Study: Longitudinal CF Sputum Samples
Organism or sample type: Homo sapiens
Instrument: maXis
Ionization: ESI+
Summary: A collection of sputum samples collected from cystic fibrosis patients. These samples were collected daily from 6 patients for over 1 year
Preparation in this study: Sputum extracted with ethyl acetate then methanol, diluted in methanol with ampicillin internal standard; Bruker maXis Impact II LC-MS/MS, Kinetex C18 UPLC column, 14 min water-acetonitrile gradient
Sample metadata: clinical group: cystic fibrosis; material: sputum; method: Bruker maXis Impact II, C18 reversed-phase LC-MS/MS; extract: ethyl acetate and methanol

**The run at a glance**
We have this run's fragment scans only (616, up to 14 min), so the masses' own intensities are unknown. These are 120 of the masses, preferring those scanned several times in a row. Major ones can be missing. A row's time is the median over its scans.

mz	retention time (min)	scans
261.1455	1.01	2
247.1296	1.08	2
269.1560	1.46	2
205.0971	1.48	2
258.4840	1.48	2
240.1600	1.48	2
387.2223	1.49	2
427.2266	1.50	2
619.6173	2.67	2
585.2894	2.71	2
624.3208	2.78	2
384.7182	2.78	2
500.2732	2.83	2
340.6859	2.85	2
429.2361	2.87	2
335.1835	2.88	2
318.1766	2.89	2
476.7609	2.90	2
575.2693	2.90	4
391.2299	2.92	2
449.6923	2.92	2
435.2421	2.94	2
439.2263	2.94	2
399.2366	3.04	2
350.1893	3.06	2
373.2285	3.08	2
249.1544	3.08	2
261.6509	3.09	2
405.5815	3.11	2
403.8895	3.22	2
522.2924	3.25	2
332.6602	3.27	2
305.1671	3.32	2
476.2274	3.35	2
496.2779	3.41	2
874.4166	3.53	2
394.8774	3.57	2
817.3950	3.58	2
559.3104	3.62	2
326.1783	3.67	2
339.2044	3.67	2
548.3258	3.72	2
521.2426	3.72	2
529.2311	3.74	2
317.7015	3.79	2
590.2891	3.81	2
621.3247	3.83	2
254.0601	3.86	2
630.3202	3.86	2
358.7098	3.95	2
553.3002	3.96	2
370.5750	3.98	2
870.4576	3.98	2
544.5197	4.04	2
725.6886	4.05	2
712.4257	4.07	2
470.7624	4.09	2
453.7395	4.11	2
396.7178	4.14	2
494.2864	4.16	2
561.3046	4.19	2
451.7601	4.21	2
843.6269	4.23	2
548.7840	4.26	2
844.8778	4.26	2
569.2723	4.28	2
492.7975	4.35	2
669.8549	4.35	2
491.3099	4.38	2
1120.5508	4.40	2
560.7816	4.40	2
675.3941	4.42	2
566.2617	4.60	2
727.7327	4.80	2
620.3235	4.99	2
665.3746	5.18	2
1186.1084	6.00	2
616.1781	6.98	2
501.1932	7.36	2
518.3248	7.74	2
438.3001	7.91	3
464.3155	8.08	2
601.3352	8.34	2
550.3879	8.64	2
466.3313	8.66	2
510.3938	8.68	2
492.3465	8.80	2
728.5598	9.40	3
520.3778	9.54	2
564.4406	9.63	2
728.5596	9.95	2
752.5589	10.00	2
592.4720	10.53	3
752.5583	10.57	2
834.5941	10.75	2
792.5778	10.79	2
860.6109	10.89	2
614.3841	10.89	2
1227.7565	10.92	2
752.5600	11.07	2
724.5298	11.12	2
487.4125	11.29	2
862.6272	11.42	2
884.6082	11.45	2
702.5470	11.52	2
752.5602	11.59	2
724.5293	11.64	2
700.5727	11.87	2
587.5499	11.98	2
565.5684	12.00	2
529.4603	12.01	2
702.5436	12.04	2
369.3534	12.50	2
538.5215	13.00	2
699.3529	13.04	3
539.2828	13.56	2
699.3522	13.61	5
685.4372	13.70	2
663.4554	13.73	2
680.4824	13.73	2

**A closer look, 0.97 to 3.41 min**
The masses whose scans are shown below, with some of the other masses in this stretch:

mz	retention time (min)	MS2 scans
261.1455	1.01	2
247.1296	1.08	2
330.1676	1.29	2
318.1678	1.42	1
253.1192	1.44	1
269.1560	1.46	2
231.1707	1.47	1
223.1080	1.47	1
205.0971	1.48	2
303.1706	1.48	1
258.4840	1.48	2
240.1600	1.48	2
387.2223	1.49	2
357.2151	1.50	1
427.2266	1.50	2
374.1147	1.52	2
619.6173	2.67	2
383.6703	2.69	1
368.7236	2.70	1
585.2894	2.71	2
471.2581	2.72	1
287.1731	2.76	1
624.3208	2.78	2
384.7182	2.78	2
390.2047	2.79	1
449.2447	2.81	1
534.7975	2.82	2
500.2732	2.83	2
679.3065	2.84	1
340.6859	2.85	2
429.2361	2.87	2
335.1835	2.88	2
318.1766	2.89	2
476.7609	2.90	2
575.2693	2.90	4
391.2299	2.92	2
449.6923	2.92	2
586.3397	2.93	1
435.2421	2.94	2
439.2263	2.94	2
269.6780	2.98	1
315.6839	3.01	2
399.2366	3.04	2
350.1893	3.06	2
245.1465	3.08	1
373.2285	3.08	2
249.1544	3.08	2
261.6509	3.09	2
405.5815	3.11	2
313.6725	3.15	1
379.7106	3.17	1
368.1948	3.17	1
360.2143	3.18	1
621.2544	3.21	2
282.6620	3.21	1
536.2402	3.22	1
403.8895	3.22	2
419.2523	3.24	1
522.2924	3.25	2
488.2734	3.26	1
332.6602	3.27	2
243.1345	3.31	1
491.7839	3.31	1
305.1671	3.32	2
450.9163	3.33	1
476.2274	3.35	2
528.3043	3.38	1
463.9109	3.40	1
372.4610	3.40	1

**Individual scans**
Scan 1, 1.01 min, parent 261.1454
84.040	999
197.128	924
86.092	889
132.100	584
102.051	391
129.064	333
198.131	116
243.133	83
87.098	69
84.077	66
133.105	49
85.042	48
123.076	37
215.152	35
Ion formula probably C11H21N2O5+. This scan alone may not settle the call.

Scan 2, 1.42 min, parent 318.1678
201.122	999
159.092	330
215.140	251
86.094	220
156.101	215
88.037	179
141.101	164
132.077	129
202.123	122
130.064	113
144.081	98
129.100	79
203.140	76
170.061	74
Fragments with one fitting formula: 144.081 C10H10N+, 130.064 C9H8N+. No formula scored well. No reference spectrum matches.

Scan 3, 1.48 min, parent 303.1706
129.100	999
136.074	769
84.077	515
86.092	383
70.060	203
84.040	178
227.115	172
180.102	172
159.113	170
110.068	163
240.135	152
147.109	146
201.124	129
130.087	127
Ion formula probably C17H23N2O3+. The call may need more than this one scan. Much of the strong signal is not assigned to this ion.

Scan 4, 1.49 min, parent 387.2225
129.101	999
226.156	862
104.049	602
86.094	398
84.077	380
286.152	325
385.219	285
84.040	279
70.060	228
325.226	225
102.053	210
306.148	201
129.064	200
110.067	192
Fragments with one fitting formula: 104.049 C7H6N+. No formula scored well. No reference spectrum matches.

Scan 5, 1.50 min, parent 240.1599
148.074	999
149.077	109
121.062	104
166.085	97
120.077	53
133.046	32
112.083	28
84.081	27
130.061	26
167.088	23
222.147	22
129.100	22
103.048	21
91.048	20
Ion formula probably C13H22NO3+. This ion alone may not settle the call. Much of the strong signal is not assigned to this ion.

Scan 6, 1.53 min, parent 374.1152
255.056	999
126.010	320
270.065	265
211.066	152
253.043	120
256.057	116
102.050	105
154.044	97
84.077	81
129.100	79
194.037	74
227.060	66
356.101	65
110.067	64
[M+H]+ of C13H19N5O6S; best candidate, uncertain: CC(N)C(NC(=O)C(=NOC(C)(C)C(=O)O)c1csc(N)n1)C(=O)O. This scan alone may not settle the call.
Fragment ions:
194.037 = C8H8N3OS+
227.060 = C8H11N4O2S+
253.043 = C8H7N5O5+•
270.065 = C9H12N5O3S+
356.101 = C13H18N5O5S+ (loss of H2O)
Structure candidates for C13H19N5O6S [M+H]+, most likely first:
CC(N)C(NC(=O)C(=NOC(C)(C)C(=O)O)c1csc(N)n1)C(=O)O: 0.62
none of these: 0.38

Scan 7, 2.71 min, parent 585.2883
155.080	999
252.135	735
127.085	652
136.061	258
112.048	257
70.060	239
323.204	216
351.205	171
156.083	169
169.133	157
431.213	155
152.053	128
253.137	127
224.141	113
Ion C25H41N6O10+, likely [M+H]+ of C25H40N6O10; structure open.
Fragment ions:
155.080 = C5H9N5O+•
169.133 = C9H17N2O+
224.141 = C13H20O3+•
252.135 = C12H18N3O3+
351.205 = C22H27N2O2+
431.213 = C18H31N4O8+
Structure candidates for C25H40N6O10 [M+H]+, most likely first:
CC(C)C(NC(=O)C1CCCN1C(=O)C1CCCN1C(=O)CN)C(=O)NC(CO)C(=O)NC(CCC(=O)O)C(=O)O (in silico): 0.18
none of these: 0.82

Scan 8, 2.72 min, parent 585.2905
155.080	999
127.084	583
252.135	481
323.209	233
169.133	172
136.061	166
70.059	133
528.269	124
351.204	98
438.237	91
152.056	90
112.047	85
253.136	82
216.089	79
Ion C25H41N6O10+, likely [M+H]+ of C25H40N6O10; structure open.
Fragment ions:
155.080 = C5H9N5O+•
169.133 = C9H17N2O+
252.135 = C12H18N3O3+
Structure candidates for C25H40N6O10 [M+H]+, most likely first:
CC(C)C(NC(=O)C1CCCN1C(=O)C1CCCN1C(=O)CN)C(=O)NC(CO)C(=O)NC(CCC(=O)O)C(=O)O (in silico): 0.18
none of these: 0.82

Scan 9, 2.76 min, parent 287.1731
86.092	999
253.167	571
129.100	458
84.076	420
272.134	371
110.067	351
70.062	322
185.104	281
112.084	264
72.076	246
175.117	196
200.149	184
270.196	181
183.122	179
No formula scored well. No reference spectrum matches.

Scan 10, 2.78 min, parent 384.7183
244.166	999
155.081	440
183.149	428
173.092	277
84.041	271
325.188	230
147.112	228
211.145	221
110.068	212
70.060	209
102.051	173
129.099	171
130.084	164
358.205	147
Fragments with one fitting formula: 147.112 C6H15N2O2+. No formula scored well. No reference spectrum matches.

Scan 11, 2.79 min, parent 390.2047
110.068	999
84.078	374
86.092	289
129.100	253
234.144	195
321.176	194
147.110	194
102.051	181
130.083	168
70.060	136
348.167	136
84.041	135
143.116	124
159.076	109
Fragments with one fitting formula: 159.076 C6H11N2O3+. No formula scored well. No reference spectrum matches.

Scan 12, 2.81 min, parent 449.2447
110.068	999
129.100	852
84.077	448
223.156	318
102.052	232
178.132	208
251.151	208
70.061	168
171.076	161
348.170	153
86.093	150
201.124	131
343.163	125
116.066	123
Fragments with one fitting formula: 171.076 C7H11N2O3+. No formula scored well. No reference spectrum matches.

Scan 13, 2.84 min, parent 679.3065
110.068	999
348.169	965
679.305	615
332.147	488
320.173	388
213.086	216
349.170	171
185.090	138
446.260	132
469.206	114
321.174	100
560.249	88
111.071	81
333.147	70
Ion formula probably C29H43N8O11+.
Fragment ions:
213.086 = C9H13N2O4+
679.305 = precursor
Structure candidates for C29H42N8O11 [M+H]+, most likely first:
CC(C)C(NC(=O)C1CCC(=O)N1)C(=O)NC(Cc1cnc[nH]1)C(=O)N1CCCC1C(=O)NC(CC(=O)O)C(=O)NC(C(=O)O)C(C)O (in silico): 0.11
none of these: 0.89

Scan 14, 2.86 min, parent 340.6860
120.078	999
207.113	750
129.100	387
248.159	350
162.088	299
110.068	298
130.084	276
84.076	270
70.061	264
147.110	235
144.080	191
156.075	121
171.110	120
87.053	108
No formula scored well. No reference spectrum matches.

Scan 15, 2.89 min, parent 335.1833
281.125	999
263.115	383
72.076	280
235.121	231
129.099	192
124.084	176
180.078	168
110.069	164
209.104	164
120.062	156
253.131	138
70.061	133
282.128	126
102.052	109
No formula scored well. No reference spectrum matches.

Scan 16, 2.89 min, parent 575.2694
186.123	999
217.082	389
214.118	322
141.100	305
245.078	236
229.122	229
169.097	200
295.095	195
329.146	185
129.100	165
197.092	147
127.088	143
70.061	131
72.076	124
Ion C23H39N6O11+, likely [M+H]+ of C23H38N6O11; structure open.
Fragment ions:
169.097 = C8H13N2O2+
186.123 = C8H16N3O2+
197.092 = C9H13N2O3+
214.118 = C9H16N3O3+
229.122 = C15H17O2+
245.078 = C10H9N6O2+
329.146 = C13H21N4O6+
Structure candidates for C23H38N6O11 [M+H]+, most likely first:
CC(C)C(NC(=O)C(CCC(=O)O)NC(=O)C(CC(=O)O)NC(=O)C(NC(=O)C(N)CC(N)=O)C(C)C)C(=O)O (in silico): 0.21
none of these: 0.79

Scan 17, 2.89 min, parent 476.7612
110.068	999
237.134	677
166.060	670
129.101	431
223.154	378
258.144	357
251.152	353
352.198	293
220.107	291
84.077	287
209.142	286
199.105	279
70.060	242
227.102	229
No formula scored well. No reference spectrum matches.

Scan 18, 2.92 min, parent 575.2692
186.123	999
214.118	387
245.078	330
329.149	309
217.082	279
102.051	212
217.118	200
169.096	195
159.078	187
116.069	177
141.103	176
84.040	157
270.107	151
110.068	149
Ion C23H39N6O11+, likely [M+H]+ of C23H38N6O11; structure open. This scan alone may not settle the call.
Fragment ions:
141.103 = C7H13N2O+
169.096 = C6H11N5O+•
186.123 = C8H16N3O2+
214.118 = C9H16N3O3+
270.107 = C11H16N3O5+
Structure candidates for C23H38N6O11 [M+H]+, most likely first:
CC(C)C(NC(=O)C(CCC(=O)O)NC(=O)C(CC(=O)O)NC(=O)C(NC(=O)C(N)CC(N)=O)C(C)C)C(=O)O (in silico): 0.19
none of these: 0.81

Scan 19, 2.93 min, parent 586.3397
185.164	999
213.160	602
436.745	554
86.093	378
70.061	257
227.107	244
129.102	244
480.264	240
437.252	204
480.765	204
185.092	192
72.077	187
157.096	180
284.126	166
No formula scored well. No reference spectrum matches.

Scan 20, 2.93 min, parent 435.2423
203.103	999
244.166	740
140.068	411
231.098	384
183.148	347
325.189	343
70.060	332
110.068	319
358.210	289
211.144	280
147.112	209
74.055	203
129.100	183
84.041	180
Probably not a sample metabolite as such: magnesium adduct ion, MgC15H38N3O8Na+.

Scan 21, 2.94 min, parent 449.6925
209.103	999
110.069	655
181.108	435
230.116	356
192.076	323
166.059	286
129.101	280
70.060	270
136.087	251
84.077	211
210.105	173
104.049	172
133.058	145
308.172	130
Fragments with one fitting formula: 104.049 C7H6N+. No formula scored well. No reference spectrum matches.

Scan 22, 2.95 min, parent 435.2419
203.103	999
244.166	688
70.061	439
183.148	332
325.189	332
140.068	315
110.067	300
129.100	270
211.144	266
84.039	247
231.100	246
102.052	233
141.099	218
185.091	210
Probably not a sample metabolite as such: magnesium adduct ion, MgC15H38N3O8Na+.

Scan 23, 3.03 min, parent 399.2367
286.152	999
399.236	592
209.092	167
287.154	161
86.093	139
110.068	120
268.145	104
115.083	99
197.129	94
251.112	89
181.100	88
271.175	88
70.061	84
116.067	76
Ion C17H31N6O5+, likely [M+H]+ of C17H30N6O5; structure open. This scan alone may not settle the call.
Fragment ions:
197.129 = C10H17N2O2+
209.092 = C10H13N2O3+
251.112 = C11H15N4O3+
268.145 = C16H18N3O+
271.175 = C12H23N4O3+
399.236 = precursor

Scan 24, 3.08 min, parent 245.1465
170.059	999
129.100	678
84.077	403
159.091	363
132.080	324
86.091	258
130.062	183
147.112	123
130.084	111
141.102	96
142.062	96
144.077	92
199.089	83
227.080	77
Fragments with one fitting formula: 147.112 C6H15N2O2+. No formula scored well. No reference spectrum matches.

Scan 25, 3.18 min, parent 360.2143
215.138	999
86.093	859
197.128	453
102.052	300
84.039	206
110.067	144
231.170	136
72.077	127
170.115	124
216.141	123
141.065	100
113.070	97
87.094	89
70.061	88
Composition C16H30N3O6+; not identified further. This scan alone may not settle the call.

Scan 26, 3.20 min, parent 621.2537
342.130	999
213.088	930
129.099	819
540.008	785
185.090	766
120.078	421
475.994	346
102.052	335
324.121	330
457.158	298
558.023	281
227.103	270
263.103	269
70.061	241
[M+H]+ of C27H36N6O11; a weak lead is NC(=O)CC(NC(=O)C(CCC(=O)O)NC(=O)C1CCCN1C(=O)C(N)CC(=O)O)C(=O)NC(Cc1ccccc1)C(=O)O or something close to it.
Fragment ions:
185.090 = C6H11N5O2+•

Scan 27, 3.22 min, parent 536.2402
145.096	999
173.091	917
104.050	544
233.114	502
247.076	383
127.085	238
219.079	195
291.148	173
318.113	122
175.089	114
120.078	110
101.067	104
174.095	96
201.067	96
Ion formula probably C21H38N5O9S+.
Fragment ions:
104.050 = C7H6N+
173.091 = C7H13N2O3+
175.089 = C7H15N2OS+
233.114 = C9H17N2O5+

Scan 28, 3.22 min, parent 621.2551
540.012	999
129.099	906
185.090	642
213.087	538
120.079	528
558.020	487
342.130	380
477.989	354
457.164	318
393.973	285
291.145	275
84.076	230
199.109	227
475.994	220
Ion formula probably C27H37N6O11+. This scan alone may not settle the call.
Fragment ions:
185.090 = C6H11N5O2+•
199.109 = C9H15N2O3+
342.130 = C14H20N3O7+
457.164 = C17H25N6O9+

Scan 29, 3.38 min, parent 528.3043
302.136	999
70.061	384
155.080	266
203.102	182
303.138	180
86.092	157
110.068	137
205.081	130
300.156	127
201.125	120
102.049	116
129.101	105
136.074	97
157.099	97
Ion formula probably C24H42N5O8+.
Fragment ions:
155.080 = C5H9N5O+•
201.125 = C12H15N3+•
203.102 = C8H15N2O4+
205.081 = C7H13N2O5+
Structure candidates for C24H41N5O8 [M+H]+, most likely first:
CCC(C)C(N)C(=O)NC(C(=O)N1CCCC1C(=O)NCC(=O)NC(CCC(=O)O)C(=O)O)C(C)CC (in silico): 0.12
none of these: 0.88

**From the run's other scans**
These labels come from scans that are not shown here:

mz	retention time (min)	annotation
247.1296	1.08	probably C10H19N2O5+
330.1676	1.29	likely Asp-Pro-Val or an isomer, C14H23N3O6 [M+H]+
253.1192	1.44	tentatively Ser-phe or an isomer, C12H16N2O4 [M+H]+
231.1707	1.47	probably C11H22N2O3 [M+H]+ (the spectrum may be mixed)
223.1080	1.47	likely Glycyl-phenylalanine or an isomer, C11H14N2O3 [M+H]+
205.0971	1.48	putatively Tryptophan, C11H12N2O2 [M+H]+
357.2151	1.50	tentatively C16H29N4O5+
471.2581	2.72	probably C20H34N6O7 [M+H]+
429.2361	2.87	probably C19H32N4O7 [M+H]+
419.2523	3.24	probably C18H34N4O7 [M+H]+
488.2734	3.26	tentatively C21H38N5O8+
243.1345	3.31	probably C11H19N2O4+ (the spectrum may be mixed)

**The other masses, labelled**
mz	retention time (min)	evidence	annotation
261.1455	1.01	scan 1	tentatively C11H21N2O5+
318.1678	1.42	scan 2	unlabelled
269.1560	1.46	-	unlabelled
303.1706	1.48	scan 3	tentatively C17H23N2O3+ (the spectrum may be mixed)
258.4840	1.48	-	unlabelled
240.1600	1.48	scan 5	tentatively C13H22NO3+ (the spectrum may be mixed)
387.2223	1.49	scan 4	unlabelled
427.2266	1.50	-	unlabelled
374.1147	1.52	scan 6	tentatively CC(N)C(NC(=O)C(=NOC(C)(C)C(=O)O)c1csc(N)n1)C(=O)O, C13H19N5O6S [M+H]+
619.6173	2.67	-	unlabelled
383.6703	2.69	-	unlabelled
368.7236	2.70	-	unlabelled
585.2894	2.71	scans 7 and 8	probably C25H40N6O10 [M+H]+
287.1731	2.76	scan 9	unlabelled
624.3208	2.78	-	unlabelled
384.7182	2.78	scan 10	unlabelled
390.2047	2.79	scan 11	unlabelled
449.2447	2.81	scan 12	unlabelled
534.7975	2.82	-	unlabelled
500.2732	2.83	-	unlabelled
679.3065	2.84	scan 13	tentatively C29H43N8O11+
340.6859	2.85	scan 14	unlabelled
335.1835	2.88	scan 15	unlabelled
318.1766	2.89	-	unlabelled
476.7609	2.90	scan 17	unlabelled
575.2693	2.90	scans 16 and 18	probably C23H38N6O11 [M+H]+
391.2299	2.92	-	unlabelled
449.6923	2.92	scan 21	unlabelled
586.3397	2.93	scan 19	unlabelled
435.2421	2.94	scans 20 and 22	probably a magnesium adduct ion
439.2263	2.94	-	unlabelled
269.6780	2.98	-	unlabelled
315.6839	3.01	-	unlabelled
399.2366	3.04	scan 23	probably C17H30N6O5 [M+H]+
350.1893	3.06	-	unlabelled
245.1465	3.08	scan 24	unlabelled
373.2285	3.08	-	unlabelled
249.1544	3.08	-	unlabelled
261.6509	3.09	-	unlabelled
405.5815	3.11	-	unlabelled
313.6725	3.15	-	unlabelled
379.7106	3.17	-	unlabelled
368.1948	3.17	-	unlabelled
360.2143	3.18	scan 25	probably C16H30N3O6+
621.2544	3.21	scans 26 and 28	tentatively NC(=O)CC(NC(=O)C(CCC(=O)O)NC(=O)C1CCCN1C(=O)C(N)CC(=O)O)C(=O)NC(Cc1ccccc1)C(=O)O or an isomer, C27H36N6O11 [M+H]+
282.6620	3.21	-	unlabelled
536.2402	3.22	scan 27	tentatively C21H38N5O9S+
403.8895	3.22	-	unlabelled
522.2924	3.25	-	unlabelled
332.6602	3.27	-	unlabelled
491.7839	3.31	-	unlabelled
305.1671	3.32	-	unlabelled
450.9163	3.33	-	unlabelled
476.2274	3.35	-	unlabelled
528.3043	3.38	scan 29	tentatively C24H42N5O8+
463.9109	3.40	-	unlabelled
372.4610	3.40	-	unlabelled